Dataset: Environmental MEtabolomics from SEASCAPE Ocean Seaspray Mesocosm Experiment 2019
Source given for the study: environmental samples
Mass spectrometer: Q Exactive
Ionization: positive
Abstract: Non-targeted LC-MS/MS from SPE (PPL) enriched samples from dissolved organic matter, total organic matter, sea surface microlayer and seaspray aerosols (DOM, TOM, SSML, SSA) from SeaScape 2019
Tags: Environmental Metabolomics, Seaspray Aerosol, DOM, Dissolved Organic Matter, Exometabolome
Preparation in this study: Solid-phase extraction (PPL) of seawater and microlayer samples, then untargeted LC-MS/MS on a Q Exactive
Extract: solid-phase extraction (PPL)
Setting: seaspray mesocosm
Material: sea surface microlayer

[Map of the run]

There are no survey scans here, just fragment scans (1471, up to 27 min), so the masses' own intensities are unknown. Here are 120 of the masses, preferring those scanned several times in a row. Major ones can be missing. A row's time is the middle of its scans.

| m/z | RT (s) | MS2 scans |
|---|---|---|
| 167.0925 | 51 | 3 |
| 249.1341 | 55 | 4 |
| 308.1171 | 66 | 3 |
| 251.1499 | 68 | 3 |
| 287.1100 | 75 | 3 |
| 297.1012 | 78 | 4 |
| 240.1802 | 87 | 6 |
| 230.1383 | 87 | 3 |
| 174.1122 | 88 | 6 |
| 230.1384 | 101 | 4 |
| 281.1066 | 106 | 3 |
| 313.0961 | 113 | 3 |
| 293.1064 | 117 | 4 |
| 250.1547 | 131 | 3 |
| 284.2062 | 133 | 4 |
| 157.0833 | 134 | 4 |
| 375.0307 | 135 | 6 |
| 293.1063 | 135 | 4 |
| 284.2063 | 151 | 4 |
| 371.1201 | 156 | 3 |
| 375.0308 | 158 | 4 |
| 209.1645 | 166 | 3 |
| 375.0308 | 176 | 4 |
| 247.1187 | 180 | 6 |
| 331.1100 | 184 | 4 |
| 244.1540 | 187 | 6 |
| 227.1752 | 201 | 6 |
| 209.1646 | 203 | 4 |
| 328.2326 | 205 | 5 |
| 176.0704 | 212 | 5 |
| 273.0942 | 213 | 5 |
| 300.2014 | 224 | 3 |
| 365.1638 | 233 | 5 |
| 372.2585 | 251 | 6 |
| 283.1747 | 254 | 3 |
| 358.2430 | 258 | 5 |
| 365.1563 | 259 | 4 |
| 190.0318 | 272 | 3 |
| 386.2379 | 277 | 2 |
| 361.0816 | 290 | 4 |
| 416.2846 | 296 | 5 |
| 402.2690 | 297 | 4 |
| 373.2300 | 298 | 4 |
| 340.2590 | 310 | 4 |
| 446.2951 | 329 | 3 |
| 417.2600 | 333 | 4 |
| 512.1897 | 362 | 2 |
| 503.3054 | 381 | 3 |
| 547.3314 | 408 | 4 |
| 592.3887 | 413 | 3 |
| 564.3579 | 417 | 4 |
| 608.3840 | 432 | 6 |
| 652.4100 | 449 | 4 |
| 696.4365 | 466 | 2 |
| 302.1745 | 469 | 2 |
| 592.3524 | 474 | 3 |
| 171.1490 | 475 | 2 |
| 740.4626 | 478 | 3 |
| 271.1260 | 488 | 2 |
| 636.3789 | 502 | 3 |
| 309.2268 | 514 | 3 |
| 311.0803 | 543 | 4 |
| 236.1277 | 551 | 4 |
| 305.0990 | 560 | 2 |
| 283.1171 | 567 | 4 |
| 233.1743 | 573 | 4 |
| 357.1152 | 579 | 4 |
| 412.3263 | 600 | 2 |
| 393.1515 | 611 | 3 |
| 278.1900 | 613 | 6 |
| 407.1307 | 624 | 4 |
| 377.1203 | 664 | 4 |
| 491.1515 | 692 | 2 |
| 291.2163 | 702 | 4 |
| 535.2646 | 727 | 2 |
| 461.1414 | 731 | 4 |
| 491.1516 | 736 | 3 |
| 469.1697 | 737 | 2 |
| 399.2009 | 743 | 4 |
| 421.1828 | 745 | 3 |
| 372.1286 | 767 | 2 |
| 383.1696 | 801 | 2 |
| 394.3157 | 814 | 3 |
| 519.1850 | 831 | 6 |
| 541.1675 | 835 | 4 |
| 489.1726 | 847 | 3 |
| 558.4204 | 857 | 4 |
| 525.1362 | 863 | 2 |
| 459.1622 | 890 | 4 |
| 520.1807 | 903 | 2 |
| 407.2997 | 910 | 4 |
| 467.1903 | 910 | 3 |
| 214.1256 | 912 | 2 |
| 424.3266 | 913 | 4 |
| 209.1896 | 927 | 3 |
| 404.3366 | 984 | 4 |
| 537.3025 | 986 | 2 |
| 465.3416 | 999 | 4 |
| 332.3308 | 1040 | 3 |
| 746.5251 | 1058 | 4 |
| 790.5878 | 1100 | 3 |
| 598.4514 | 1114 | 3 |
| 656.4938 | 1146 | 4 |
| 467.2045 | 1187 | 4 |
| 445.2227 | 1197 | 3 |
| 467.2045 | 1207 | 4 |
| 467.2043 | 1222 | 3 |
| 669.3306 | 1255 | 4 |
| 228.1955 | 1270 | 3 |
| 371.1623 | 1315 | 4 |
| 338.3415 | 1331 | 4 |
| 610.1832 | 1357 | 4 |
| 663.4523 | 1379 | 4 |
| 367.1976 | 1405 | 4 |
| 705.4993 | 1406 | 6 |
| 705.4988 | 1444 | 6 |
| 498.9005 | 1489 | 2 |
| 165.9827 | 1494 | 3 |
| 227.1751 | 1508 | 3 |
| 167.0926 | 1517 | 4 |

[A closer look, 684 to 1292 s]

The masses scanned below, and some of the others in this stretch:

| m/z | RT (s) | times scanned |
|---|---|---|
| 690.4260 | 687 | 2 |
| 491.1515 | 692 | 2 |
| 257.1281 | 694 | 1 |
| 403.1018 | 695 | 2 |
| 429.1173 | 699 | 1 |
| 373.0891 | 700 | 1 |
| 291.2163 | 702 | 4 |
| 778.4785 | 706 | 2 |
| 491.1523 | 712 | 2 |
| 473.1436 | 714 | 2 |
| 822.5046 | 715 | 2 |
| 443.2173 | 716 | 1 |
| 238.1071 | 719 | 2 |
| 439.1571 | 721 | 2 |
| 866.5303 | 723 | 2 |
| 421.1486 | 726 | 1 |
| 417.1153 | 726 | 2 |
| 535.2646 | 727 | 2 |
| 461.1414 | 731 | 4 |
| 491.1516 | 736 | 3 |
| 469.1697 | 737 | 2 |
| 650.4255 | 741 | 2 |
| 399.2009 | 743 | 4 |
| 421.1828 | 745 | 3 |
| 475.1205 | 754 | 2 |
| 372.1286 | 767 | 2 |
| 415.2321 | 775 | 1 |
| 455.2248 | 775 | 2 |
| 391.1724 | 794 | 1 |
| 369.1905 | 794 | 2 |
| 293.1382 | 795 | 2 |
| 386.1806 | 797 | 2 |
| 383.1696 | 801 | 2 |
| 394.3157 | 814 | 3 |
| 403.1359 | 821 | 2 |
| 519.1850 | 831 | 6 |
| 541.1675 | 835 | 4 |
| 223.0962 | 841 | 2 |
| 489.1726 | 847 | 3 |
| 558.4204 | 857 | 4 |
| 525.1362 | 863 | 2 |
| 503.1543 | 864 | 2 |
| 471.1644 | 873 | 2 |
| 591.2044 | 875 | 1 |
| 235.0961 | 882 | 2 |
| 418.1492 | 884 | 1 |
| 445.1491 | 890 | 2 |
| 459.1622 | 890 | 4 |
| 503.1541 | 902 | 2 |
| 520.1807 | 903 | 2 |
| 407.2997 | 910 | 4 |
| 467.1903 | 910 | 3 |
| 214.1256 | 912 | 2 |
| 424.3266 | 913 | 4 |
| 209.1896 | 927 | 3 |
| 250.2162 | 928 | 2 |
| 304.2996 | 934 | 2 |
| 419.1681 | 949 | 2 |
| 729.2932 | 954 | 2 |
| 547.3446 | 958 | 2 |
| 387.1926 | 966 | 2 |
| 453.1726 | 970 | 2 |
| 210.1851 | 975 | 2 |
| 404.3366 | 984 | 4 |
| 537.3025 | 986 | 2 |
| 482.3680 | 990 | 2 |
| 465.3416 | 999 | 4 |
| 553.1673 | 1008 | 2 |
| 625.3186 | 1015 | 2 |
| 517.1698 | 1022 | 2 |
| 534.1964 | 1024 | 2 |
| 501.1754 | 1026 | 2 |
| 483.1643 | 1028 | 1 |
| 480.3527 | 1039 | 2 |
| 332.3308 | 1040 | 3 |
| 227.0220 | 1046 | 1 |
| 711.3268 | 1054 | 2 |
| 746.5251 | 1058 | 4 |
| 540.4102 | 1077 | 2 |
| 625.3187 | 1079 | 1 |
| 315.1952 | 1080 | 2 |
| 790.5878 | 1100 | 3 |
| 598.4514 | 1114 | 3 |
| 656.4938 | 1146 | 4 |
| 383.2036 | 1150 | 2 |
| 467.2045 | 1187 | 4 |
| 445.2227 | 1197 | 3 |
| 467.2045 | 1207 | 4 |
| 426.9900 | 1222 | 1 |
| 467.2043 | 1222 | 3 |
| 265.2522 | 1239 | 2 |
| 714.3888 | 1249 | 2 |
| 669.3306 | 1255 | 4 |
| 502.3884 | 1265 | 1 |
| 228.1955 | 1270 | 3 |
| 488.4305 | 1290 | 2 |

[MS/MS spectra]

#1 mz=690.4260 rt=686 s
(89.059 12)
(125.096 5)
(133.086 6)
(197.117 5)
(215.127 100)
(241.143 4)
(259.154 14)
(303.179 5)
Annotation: C31H64NO15+; most likely C31H60O15 as [M+NH4]+. No structure assigned.
Candidates for C31H60O15 [M+NH4]+, with the chance of each:
  0.20 O=C(O)CCCCCCCC(=O)OCCOCCOCCOCCOCCOCCOCCOCCOCCOCCOCCO (in silico)
  0.80 other
Fragment ions:
  303.179 C15H27O6+
  259.154 C13H23O5+
  215.127 C11H19O4+
  197.117 C11H17O3+
  133.086 C6H13O3+
  125.096 C8H13O+
  89.059 C4H9O2+

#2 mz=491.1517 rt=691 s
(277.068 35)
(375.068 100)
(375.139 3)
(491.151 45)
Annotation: C22H28NaO11+; most likely C22H28O11 as [M+Na]+. No structure assigned.
Fragment ions:
  491.151 C22H28NaO11+ (precursor)
  375.068 C16H16NaO9+
  277.068 C12H14NaO6+

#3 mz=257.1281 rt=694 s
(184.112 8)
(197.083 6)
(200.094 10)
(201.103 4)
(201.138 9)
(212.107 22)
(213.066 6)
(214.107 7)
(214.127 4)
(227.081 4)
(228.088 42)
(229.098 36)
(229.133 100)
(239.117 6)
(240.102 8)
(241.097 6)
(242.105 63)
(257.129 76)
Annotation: Ion formula C15H17N2O2+; adduct and structure open.
Fragment ions:
  257.129 C15H17N2O2+ (precursor)
  242.105 C14H14N2O2+•
  241.097 C14H13N2O2+ (loss of CH4)
  240.102 C15H14NO2+ (loss of NH3)
  239.117 C15H15N2O+ (loss of H2O)
  229.133 C14H17N2O+ (loss of CO)
  228.088 C13H12N2O2+•
  227.081 C13H11N2O2+ (loss of C2H6)
  213.066 C12H9N2O2+ (loss of C3H8)
  212.107 C14H14NO+ (loss of CH3NO)
  201.138 C13H17N2+ (loss of C2O2)
  200.094 C12H12N2O+•
  184.112 C13H14N+ (loss of C2H3NO2)

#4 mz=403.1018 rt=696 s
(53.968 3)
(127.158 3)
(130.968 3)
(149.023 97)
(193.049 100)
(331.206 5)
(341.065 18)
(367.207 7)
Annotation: C20H19O9+; most likely C20H18O9 as [M+H]+. No structure assigned.
Candidates for C20H18O9 [M+H]+, with the chance of each:
  0.25 O=C(O)c1ccc(C(=O)OCCOC(=O)c2ccc(C(=O)OCCO)cc2)cc1
  0.05 O=C(O)c1ccccc1C(=O)OCCOCCOC(=O)c1ccccc1C(=O)O
  0.03 O=C(O)c1ccccc1C(=O)OCCOC(=O)c1ccccc1C(=O)OCCO (in silico)
  0.67 other
Fragment ions:
  341.065 C18H13O7+ (loss of C2H6O2)
  193.049 C10H9O4+
  149.023 C8H5O3+

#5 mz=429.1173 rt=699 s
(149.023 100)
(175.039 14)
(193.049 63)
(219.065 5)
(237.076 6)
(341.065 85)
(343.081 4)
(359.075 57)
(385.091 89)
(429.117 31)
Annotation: Ion formula C22H21O9+; adduct and structure open. Class: Carboxylic acids and derivatives.
Fragment ions:
  429.117 C22H21O9+ (precursor)
  385.091 C20H17O8+ (loss of C2H4O)
  359.075 C18H15O8+ (loss of C4H6O)
  343.081 C18H15O7+ (loss of C4H6O2)
  341.065 C18H13O7+ (loss of C4H8O2)
  237.076 C12H13O5+
  219.065 C12H11O4+
  193.049 C10H9O4+
  175.039 C10H7O3+
  149.023 C8H5O3+

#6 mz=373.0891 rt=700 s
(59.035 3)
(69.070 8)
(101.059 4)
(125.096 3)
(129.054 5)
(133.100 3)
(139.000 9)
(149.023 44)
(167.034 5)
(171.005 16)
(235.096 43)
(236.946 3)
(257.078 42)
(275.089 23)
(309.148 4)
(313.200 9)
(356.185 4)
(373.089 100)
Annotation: C17H18NaO8+; most likely C17H18O8 as [M+Na]+. No structure assigned.
Candidates for C17H18O8 [M+Na]+, with the chance of each:
  0.16 CC(C)(COC(=O)C=CC(=O)O)COC(=O)c1ccccc1C(=O)O
  0.04 CC(C)(COC(=O)C=CC(=O)O)COC(=O)c1ccc(C(=O)O)cc1 (in silico)
  0.04 CC(C)(COC(=O)C=CC(=O)O)COC(=O)c1cccc(C(=O)O)c1
  0.76 other
Fragment ions:
  373.089 C17H18NaO8+ (precursor)
  275.089 C13H16NaO5+ (loss of C4H2O3)
  257.078 C13H14NaO4+
  235.096 C13H15O4+
  167.034 C8H7O4+
  149.023 C8H5O3+
  139.000 C4H4NaO4+
  133.100 C10H13+
  129.054 C6H9O3+
  125.096 C8H13O+
  101.059 C5H9O2+
  69.070 C5H9+

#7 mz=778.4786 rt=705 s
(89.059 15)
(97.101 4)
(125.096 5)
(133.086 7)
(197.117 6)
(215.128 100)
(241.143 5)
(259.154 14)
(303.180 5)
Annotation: C35H72NO17+; most likely C35H68O17 as [M+NH4]+. No structure assigned.
Candidates for C35H68O17 [M+NH4]+, with the chance of each:
  0.22 O=C(O)CCCCCCCC(=O)OCCOCCOCCOCCOCCOCCOCCOCCOCCOCCOCCOCCOCCO (in silico)
  0.78 other
Fragment ions:
  303.180 C15H27O6+
  259.154 C13H23O5+
  241.143 C13H21O4+
  215.128 C11H19O4+
  197.117 C11H17O3+
  133.086 C6H13O3+
  125.096 C8H13O+
  97.101 C7H13+
  89.059 C4H9O2+

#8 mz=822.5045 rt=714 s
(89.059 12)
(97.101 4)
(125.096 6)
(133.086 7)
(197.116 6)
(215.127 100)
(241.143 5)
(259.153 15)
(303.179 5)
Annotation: C37H76NO18+; most likely C37H72O18 as [M+NH4]+. No structure assigned.
Candidates for C37H72O18 [M+NH4]+, with the chance of each:
  0.17 O=C(O)CCCCCCCC(=O)OCCOCCOCCOCCOCCOCCOCCOCCOCCOCCOCCOCCOCCOCCO (in silico)
  0.83 other
Fragment ions:
  303.179 C15H27O6+
  259.153 C13H23O5+
  241.143 C13H21O4+
  215.127 C11H19O4+
  197.116 C11H17O3+
  133.086 C6H13O3+
  125.096 C8H13O+
  89.059 C4H9O2+

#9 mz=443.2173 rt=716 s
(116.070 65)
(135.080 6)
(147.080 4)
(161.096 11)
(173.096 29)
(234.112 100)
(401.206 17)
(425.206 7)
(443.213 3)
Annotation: Ion formula C24H31N2O6+; adduct and structure open. Class: Benzene and substituted derivatives.
Fragment ions:
  443.213 C24H31N2O6+ (precursor)
  425.206 C24H29N2O5+ (loss of H2O)
  401.206 C22H29N2O5+ (loss of C2H2O)
  234.112 C13H16NO3+
  173.096 C12H13O+
  161.096 C11H13O+
  135.080 C9H11O+
  116.070 C5H10NO2+

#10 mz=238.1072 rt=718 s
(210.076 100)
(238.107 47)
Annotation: Ion formula C12H16NO4+; adduct and structure open.
Candidates for C12H15NO4 [M+H]+, with the chance of each:
  0.21 5-O-ethyl 3-O-methyl 2,6-dimethylpyridine-3,5-dicarboxylate, CCOC(=O)c1cc(C(=O)OC)c(C)nc1C
  0.79 other
Fragment ions:
  238.107 C12H16NO4+ (precursor)
  210.076 C10H12NO4+ (loss of C2H4)

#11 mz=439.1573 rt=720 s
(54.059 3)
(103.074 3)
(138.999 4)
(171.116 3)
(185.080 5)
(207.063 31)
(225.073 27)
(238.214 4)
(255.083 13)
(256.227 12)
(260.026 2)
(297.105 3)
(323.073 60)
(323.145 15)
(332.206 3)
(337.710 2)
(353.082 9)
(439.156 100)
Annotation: C19H28NaO10+; most likely C19H28O10 as [M+Na]+. No structure assigned. Class: Carboxylic acids and derivatives.
Fragment ions:
  439.156 C19H28NaO10+ (precursor)
  323.145 C15H24NaO6+
  323.073 C13H16NaO8+
  255.083 C10H16NaO6+
  225.073 C9H14NaO5+
  207.063 C9H12NaO4+
  185.080 C9H13O4+
  171.116 C13H15+
  138.999 C4H4NaO4+
  103.074 C5H11O2+

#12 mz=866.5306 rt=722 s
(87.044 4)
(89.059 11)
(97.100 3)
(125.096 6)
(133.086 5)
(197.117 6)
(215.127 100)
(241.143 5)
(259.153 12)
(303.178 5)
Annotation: C39H80NO19+; most likely C39H76O19 as [M+NH4]+. No structure assigned.
Candidates for C39H76O19 [M+NH4]+, with the chance of each:
  0.20 O=C(O)CCCCCCCC(=O)OCCOCCOCCOCCOCCOCCOCCOCCOCCOCCOCCOCCOCCOCCOCCO (in silico)
  0.80 other
Fragment ions:
  259.153 C13H23O5+
  241.143 C13H21O4+
  215.127 C11H19O4+
  197.117 C11H17O3+
  133.086 C6H13O3+
  125.096 C8H13O+
  89.059 C4H9O2+

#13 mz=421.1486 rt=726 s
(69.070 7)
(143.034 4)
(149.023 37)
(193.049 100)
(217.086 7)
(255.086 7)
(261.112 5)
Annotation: Tentative composition C21H25O9+.
Fragment ions:
  261.112 C15H17O4+
  255.086 C12H15O6+
  217.086 C13H13O3+
  193.049 C10H9O4+
  149.023 C8H5O3+
  69.070 C5H9+

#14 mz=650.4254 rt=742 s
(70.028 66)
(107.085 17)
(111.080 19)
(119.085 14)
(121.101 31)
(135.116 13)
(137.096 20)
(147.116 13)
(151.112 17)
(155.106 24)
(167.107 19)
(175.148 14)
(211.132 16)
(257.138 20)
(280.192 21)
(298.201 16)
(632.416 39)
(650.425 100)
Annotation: Tentative composition C36H60NO9+.
Fragment ions:
  650.425 C36H60NO9+ (precursor)
  632.416 C36H58NO8+ (loss of H2O)
  298.201 C16H28NO4+
  257.138 C13H21O5+
  211.132 C12H19O3+
  175.148 C13H19+
  167.107 C10H15O2+
  155.106 C9H15O2+
  151.112 C10H15O+
  147.116 C11H15+
  137.096 C9H13O+
  135.116 C10H15+
  121.101 C9H13+
  119.085 C9H11+
  111.080 C7H11O+
  107.085 C8H11+
  70.028 C3H4NO+

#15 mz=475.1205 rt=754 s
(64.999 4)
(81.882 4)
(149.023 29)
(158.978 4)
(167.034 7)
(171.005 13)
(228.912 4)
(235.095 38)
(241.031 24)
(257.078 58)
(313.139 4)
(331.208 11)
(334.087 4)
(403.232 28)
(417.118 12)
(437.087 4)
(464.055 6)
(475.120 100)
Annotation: C21H24NaO11+; most likely C21H24O11 as [M+Na]+. No structure assigned.
Fragment ions:
  475.120 C21H24NaO11+ (precursor)
  417.118 C21H21O9+
  257.078 C13H14NaO4+
  241.031 C8H10NaO7+
  235.095 C13H15O4+
  167.034 C8H7O4+
  149.023 C8H5O3+
  64.999 C2H2NaO+

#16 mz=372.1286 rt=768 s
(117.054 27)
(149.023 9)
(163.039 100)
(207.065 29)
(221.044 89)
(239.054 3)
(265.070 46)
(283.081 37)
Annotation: C16H22NO9+; most likely C16H18O9 as [M+NH4]+. No structure assigned.
Fragment ions:
  283.081 C13H15O7+ (loss of C3H7NO2)
  265.070 C13H13O6+
  221.044 C11H9O5+
  207.065 C11H11O4+
  163.039 C9H7O3+
  149.023 C8H5O3+
  117.054 C5H9O3+

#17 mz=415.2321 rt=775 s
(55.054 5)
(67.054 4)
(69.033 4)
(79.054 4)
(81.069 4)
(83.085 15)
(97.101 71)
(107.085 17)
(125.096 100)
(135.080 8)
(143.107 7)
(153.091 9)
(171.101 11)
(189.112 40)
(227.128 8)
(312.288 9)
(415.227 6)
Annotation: Ion formula C21H35O8+; adduct and structure open.
Fragment ions:
  415.227 C21H35O8+ (precursor)
  227.128 C12H19O4+
  189.112 C9H17O4+
  171.101 C9H15O3+
  153.091 C9H13O2+
  143.107 C8H15O2+
  135.080 C9H11O+
  125.096 C8H13O+
  107.085 C8H11+
  97.101 C7H13+
  83.085 C6H11+
  79.054 C6H7+
  67.054 C5H7+
  55.054 C4H7+

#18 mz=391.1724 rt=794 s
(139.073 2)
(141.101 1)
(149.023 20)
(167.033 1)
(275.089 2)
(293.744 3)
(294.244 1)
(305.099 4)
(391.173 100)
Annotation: C19H28NaO7+; most likely C19H28O7 as [M+Na]+. No structure assigned. Class: Benzene and substituted derivatives.
Fragment ions:
  391.173 C19H28NaO7+ (precursor)
  305.099 C14H18NaO6+ (loss of C5H10O)
  275.089 C13H16NaO5+
  167.033 C8H7O4+
  149.023 C8H5O3+
  139.073 C6H12NaO2+

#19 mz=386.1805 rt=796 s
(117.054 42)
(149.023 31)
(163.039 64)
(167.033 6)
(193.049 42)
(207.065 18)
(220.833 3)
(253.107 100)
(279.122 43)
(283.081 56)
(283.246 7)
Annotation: C18H28NO8+; most likely C18H24O8 as [M+NH4]+. No structure assigned. Class: Benzene and substituted derivatives.
Fragment ions:
  283.081 C13H15O7+
  279.122 C15H19O5+
  253.107 C13H17O5+
  207.065 C11H11O4+
  193.049 C10H9O4+
  167.033 C8H7O4+
  163.039 C9H7O3+
  149.023 C8H5O3+
  117.054 C5H9O3+

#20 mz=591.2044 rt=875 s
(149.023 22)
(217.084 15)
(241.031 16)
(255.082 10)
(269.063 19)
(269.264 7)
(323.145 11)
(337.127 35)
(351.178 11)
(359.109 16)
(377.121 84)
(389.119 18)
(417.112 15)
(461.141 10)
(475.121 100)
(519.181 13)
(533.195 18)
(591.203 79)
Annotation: C27H36NaO13+; most likely C27H36O13 as [M+Na]+. No structure assigned.
Fragment ions:
  591.203 C27H36NaO13+ (precursor)
  519.181 C24H32NaO11+ (loss of C3H4O2)
  475.121 C21H24NaO11+
  461.141 C21H26NaO10+
  389.119 C18H22NaO8+
  377.121 C17H22NaO8+
  359.109 C17H20NaO7+
  351.178 C17H28NaO6+
  337.127 C17H21O7+
  323.145 C15H24NaO6+
  269.063 C10H14NaO7+
  241.031 C8H10NaO7+
  149.023 C8H5O3+

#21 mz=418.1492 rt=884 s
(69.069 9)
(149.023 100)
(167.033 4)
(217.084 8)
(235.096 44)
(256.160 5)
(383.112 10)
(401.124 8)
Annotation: C21H24NO8+; most likely C21H20O8 as [M+NH4]+. No structure assigned.
Candidates for C21H20O8 [M+NH4]+, with the chance of each:
  0.17 CC(C)(COC(=O)c1ccc(C(=O)O)cc1)COC(=O)c1ccc(C(=O)O)cc1
  0.07 CC(C)(COC(=O)c1ccccc1C(=O)O)COC(=O)c1ccccc1C(=O)O
  0.07 CC(C)(COC(=O)c1cccc(C(=O)O)c1)COC(=O)c1cccc(C(=O)O)c1
  0.04 4-[5-(4-carboxybenzoyl)oxypentoxycarbonyl]benzoic acid, O=C(O)c1ccc(C(=O)OCCCCCOC(=O)c2ccc(C(=O)O)cc2)cc1
  0.65 other
Fragment ions:
  383.112 C21H19O7+ (loss of H2O + NH3)
  235.096 C13H15O4+
  149.023 C8H5O3+
  69.069 C5H9+

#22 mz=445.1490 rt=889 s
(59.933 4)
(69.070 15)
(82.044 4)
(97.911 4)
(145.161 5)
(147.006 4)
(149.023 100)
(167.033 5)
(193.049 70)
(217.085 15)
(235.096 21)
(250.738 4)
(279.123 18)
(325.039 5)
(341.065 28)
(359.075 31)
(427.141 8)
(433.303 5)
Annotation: C23H25O9+; most likely C23H24O9 as [M+H]+. No structure assigned.
Fragment ions:
  359.075 C18H15O8+ (loss of C5H10O)
  341.065 C18H13O7+
  279.123 C15H19O5+
  235.096 C13H15O4+
  217.085 C13H13O3+
  193.049 C10H9O4+
  167.033 C8H7O4+
  149.023 C8H5O3+
  69.070 C5H9+

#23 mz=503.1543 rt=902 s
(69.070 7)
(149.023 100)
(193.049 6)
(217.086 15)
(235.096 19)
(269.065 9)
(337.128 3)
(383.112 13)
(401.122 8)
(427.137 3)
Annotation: Ion formula C25H27O11+; adduct and structure open.
Fragment ions:
  401.122 C21H21O8+
  383.112 C21H19O7+
  269.065 C12H13O7+
  235.096 C13H15O4+
  217.086 C13H13O3+
  193.049 C10H9O4+
  149.023 C8H5O3+
  69.070 C5H9+

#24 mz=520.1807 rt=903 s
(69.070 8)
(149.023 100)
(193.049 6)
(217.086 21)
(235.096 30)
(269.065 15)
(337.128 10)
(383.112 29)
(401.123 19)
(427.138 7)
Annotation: C25H30NO11+; most likely C25H26O11 as [M+NH4]+. No structure assigned.
Fragment ions:
  427.138 C23H23O8+ (loss of C2H7NO3)
  401.123 C21H21O8+
  383.112 C21H19O7+
  337.128 C17H21O7+
  269.065 C12H13O7+
  235.096 C13H15O4+
  217.086 C13H13O3+
  193.049 C10H9O4+
  149.023 C8H5O3+
  69.070 C5H9+

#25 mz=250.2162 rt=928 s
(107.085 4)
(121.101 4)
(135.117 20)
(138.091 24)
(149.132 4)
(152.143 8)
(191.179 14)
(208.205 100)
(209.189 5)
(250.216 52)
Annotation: Ion formula C16H28NO+; adduct and structure open.
Fragment ions:
  250.216 C16H28NO+ (precursor)
  209.189 C14H25O+ (loss of C2H3N)
  208.205 C14H26N+ (loss of C2H2O)
  191.179 C14H23+ (loss of C2H5NO)
  152.143 C10H18N+ (loss of C6H10O)
  149.132 C11H17+
  138.091 C8H12NO+
  135.117 C10H15+
  107.085 C8H11+

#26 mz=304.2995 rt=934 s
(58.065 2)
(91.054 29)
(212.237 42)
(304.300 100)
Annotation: Ion formula C21H38N+; adduct and structure open. Class: Benzene and substituted derivatives.
Fragment ions:
  304.300 C21H38N+ (precursor)
  212.237 C14H30N+ (loss of C7H8)
  91.054 C7H7+
  58.065 C3H8N+

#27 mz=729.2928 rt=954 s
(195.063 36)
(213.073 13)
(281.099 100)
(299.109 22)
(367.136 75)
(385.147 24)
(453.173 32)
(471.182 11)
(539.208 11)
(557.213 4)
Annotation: C32H50NaO17+; most likely C32H50O17 as [M+Na]+. No structure assigned. Class: Carboxylic acids and derivatives.
Candidates for C32H50O17 [M+Na]+, with the chance of each:
  0.23 CC(O)CC(=O)OC(C)CC(=O)OC(C)CC(=O)OC(C)CC(=O)OC(C)CC(=O)OC(C)CC(=O)OC(C)CC(=O)OC(C)CC(=O)O (in silico)
  0.77 other
Fragment ions:
  539.208 C24H36NaO12+
  471.182 C20H32NaO11+
  453.173 C20H30NaO10+
  385.147 C16H26NaO9+
  367.136 C16H24NaO8+
  299.109 C12H20NaO7+
  281.099 C12H18NaO6+
  213.073 C8H14NaO5+
  195.063 C8H12NaO4+

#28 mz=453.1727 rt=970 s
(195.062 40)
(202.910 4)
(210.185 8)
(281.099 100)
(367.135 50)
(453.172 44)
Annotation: C20H30NaO10+; most likely C20H30O10 as [M+Na]+. No structure assigned. Class: Carboxylic acids and derivatives.
Candidates for C20H30O10 [M+Na]+, with the chance of each:
  0.51 CC1CC(=O)OC(C)CC(=O)OC(C)CC(=O)OC(C)CC(=O)OC(C)CC(=O)O1
  0.04 CCC1OC(=O)C(CC)OC(=O)C(CC)OC(=O)C(CC)OC(=O)C(CC)OC1=O
  0.45 other
Fragment ions:
  453.172 C20H30NaO10+ (precursor)
  367.135 C16H24NaO8+ (loss of C4H6O2)
  281.099 C12H18NaO6+
  195.062 C8H12NaO4+

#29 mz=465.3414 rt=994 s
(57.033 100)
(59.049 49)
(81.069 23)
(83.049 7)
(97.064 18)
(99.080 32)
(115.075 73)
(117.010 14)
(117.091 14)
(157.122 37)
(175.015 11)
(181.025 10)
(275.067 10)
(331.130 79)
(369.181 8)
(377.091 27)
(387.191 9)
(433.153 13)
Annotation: Ion formula C24H49O8+; adduct and structure open. Class: Organooxygen compounds.
Candidates, with the chance of each:
  0.13 C=CCOCC(C)OCC(C)OCC(C)OCC(C)OCC(C)OCC(C)OCC(C)O as [M+H]+ (in silico)
  0.11 PPG (8), CC(O)COC(C)COC(C)COC(C)COC(C)COC(C)COC(C)COC(C)CO as [M+H-H2O]+
  0.03 C=CCOC(C)COC(C)COC(C)COC(C)COC(C)COC(C)COC(C)CO as [M+H]+ (in silico)
  0.73 other
Fragment ions:
  157.122 C9H17O2+
  117.091 C6H13O2+
  115.075 C6H11O2+
  99.080 C6H11O+
  97.064 C6H9O+
  83.049 C5H7O+
  81.069 C6H9+
  59.049 C3H7O+
  57.033 C3H5O+

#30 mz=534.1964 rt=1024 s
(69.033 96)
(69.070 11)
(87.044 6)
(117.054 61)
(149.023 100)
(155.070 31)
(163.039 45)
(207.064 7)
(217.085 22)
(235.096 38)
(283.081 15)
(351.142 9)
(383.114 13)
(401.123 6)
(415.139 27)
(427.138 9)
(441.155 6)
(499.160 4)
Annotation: Ion formula C26H32NO11+; adduct and structure open.
Fragment ions:
  427.138 C23H23O8+
  415.139 C22H23O8+
  383.114 C24H17NO4+•
  283.081 C13H15O7+
  235.096 C13H15O4+
  217.085 C13H13O3+
  207.064 C11H11O4+
  163.039 C9H7O3+
  155.070 C8H11O3+
  149.023 C8H5O3+
  117.054 C5H9O3+
  87.044 C4H7O2+
  69.070 C5H9+
  69.033 C4H5O+

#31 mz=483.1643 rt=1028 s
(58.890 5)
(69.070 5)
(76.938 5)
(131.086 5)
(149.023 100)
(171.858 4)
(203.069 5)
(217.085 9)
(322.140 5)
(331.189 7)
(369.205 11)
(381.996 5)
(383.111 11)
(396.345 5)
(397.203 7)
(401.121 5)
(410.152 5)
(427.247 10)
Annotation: Ion formula C26H27O9+; adduct and structure open. Another ion of the same compound would help confirm this.
Fragment ions:
  401.121 C21H21O8+ (loss of C5H6O)
  383.111 C21H19O7+
  217.085 C13H13O3+
  203.069 C12H11O3+
  149.023 C8H5O3+
  131.086 C10H11+
  69.070 C5H9+

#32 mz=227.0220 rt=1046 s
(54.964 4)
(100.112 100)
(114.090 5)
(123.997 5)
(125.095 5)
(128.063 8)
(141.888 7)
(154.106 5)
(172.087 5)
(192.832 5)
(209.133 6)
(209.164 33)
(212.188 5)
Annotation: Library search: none. Formula: undetermined.

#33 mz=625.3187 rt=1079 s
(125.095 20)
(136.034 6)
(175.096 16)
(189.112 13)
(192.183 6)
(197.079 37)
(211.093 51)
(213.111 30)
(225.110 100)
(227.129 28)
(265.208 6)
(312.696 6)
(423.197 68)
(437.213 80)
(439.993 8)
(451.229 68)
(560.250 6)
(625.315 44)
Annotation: Tentative composition C30H50NaO12+.
Fragment ions:
  625.315 C30H50NaO12+ (precursor)
  451.229 C22H36NaO8+
  437.213 C21H34NaO8+
  423.197 C20H32NaO8+
  225.110 C10H18NaO4+
  213.111 C11H17O4+
  211.093 C9H16NaO4+
  197.079 C8H14NaO4+
  189.112 C9H17O4+
  175.096 C8H15O4+
  125.095 C8H13O+

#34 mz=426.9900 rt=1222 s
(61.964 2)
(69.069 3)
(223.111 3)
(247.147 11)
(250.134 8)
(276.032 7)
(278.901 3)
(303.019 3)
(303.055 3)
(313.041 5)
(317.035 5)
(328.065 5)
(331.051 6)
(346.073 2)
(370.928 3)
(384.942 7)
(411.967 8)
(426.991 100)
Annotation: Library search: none. Formula: undetermined. Losses from the precursor: C3H6 to 384.942, C4H8 to 370.928. By mass alone: 69.069 C5H9+.

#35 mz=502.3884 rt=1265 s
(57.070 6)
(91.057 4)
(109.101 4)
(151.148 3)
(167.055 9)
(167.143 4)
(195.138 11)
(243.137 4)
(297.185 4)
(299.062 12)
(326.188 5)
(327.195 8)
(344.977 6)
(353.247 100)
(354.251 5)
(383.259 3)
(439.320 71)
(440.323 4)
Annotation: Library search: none. Ranked ion formulas (unconfirmed): C31H52NO4+, score 0.50. Under C31H52NO4+: peaks explained: 439.320 C29H43O3+, 195.138 C12H19O2+, 57.070 C4H9+.

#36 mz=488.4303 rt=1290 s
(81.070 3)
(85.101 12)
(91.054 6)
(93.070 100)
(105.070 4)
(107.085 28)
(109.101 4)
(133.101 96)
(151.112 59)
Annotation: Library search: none. Ranked ion formulas (unconfirmed): C28H58NO5+, score 0.88. If right, neutral C28H54O5, [M+NH4]+. Under C28H58NO5+: assigned ions: 151.112 C10H15O+, 133.101 C10H13+, 107.085 C8H11+, 105.070 C8H9+, 93.070 C7H9+, 91.054 C7H7+, 85.101 C6H13+.

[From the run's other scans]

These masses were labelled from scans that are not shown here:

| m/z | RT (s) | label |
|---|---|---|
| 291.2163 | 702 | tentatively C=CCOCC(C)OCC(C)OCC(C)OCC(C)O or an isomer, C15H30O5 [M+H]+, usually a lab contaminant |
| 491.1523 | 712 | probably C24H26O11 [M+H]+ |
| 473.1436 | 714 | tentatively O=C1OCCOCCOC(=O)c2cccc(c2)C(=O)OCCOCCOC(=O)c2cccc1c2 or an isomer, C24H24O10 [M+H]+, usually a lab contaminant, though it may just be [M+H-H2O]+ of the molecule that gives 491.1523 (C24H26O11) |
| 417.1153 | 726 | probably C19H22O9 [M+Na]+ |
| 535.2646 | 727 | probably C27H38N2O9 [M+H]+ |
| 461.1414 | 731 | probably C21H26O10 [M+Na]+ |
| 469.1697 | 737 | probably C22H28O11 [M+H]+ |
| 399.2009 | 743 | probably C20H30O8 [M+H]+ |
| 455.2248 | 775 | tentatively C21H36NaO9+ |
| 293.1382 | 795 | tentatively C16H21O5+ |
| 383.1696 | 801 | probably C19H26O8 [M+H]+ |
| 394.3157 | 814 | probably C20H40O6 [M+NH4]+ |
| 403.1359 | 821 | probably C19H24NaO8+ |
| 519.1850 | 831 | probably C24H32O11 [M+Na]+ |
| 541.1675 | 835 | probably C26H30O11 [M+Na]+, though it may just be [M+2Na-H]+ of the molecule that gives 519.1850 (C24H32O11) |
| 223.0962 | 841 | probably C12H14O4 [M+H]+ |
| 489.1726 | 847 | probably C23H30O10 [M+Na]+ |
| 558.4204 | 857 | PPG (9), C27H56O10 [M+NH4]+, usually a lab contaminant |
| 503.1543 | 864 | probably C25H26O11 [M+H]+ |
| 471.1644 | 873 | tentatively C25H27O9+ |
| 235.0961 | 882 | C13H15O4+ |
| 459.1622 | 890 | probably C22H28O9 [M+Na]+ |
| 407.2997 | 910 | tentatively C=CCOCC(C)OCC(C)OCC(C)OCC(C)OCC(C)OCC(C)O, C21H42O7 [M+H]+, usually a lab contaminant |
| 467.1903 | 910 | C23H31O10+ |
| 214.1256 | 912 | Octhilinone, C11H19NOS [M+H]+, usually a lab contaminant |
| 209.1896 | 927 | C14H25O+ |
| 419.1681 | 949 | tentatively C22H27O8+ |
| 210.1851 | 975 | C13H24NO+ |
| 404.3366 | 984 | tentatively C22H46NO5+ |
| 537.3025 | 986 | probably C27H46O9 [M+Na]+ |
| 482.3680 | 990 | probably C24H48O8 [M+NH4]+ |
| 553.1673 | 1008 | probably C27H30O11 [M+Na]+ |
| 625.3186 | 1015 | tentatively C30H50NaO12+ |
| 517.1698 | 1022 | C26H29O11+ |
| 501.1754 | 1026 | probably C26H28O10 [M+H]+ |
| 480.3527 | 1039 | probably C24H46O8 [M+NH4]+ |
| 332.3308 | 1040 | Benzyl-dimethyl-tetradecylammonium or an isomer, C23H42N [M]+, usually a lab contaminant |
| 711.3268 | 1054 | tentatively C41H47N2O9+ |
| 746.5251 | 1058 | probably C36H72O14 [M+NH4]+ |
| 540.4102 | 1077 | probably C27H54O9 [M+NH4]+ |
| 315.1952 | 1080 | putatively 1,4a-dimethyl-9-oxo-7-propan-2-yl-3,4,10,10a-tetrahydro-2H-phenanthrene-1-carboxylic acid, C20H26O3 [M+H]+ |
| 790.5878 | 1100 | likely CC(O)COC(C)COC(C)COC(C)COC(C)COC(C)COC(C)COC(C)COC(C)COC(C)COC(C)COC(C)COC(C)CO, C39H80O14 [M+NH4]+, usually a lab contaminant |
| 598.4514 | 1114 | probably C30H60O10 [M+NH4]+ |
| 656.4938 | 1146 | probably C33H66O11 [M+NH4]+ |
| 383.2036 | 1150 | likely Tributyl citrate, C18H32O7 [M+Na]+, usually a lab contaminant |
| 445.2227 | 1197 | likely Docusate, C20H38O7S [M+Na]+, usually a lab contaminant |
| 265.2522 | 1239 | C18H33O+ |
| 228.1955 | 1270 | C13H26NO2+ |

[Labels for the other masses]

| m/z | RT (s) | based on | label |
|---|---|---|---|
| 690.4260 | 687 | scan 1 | probably C31H60O15 [M+NH4]+ |
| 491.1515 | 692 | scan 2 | probably C22H28O11 [M+Na]+ |
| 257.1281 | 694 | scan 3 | C15H17N2O2+ |
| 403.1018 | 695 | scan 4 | probably C20H18O9 [M+H]+ |
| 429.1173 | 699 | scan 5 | C22H21O9+ |
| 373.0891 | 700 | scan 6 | probably C17H18O8 [M+Na]+ |
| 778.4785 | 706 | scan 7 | probably C35H68O17 [M+NH4]+ |
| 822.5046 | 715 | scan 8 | probably C37H72O18 [M+NH4]+ |
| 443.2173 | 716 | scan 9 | C24H31N2O6+ |
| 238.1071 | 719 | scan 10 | C12H16NO4+ |
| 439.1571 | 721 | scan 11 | probably C19H28O10 [M+Na]+ |
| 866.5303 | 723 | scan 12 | probably C39H76O19 [M+NH4]+ |
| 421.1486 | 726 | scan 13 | tentatively C21H25O9+ |
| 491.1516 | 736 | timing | probably [M+Na]+ of the molecule that gives 469.1697 (C22H28O11) |
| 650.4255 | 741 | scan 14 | tentatively C36H60NO9+ |
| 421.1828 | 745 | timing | probably [M+Na]+ of the molecule that gives 399.2009 (C20H30O8) |
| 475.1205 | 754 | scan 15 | probably C21H24O11 [M+Na]+ |
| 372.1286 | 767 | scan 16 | probably C16H18O9 [M+NH4]+ |
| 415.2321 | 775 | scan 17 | C21H35O8+ |
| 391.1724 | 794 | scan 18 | probably C19H28O7 [M+Na]+ |
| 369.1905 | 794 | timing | probably [M+H]+ of the molecule that gives 391.1724 (C19H28O7) |
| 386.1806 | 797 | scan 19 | probably C18H24O8 [M+NH4]+ |
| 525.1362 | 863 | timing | probably [M+Na]+ of the molecule that gives 503.1543 (C25H26O11) |
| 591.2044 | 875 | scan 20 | probably C27H36O13 [M+Na]+ |
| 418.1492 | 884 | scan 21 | probably C21H20O8 [M+NH4]+ |
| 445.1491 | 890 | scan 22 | probably C23H24O9 [M+H]+ |
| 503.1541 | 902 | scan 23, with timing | probably [M+H]+ of the molecule that gives 520.1807 (C25H26O11) |
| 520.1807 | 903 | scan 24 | probably C25H26O11 [M+NH4]+ |
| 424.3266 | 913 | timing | probably [M+NH4]+ of the molecule that gives 407.2997 (tentatively C=CCOCC(C)OCC(C)OCC(C)OCC(C)OCC(C)OCC(C)O), usually a lab contaminant |
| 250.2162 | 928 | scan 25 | C16H28NO+ |
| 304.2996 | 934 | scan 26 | C21H38N+ |
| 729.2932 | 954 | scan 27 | probably C32H50O17 [M+Na]+ |
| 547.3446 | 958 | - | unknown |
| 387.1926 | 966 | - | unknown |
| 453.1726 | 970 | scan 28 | probably C20H30O10 [M+Na]+ |
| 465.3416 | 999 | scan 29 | C24H49O8+ |
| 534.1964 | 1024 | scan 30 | C26H32NO11+ |
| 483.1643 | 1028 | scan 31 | probably C26H27O9+ |
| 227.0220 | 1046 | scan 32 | unknown |
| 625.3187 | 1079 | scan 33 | tentatively C30H50NaO12+ |
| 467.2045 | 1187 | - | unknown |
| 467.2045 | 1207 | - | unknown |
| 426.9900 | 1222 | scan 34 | unknown |
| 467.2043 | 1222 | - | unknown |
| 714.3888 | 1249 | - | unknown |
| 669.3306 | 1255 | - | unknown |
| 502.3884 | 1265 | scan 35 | unknown |
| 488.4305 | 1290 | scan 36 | unknown |

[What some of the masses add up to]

- At 737 s, 2 masses probably come from one molecule, C22H28O11: 469.1697 [M+H]+ and 491.1516 [M+Na]+.
- At 743 s, 2 masses probably come from one molecule, C20H30O8: 399.2009 [M+H]+ and 421.1828 [M+Na]+.
- At 794 s, 2 masses probably come from one molecule, C19H28O7: 391.1724 [M+Na]+ and 369.1905 [M+H]+.
- At 864 s, 2 masses probably come from one molecule, C25H26O11: 503.1543 [M+H]+ and 525.1362 [M+Na]+.
- At 903 s, 2 masses probably come from one molecule, C25H26O11: 520.1807 [M+NH4]+ and 503.1541 [M+H]+.
- At 910 s, 2 masses probably come from one molecule, tentatively C=CCOCC(C)OCC(C)OCC(C)OCC(C)OCC(C)OCC(C)O (C21H42O7), usually a lab contaminant: 407.2997 [M+H]+ and 424.3266 [M+NH4]+.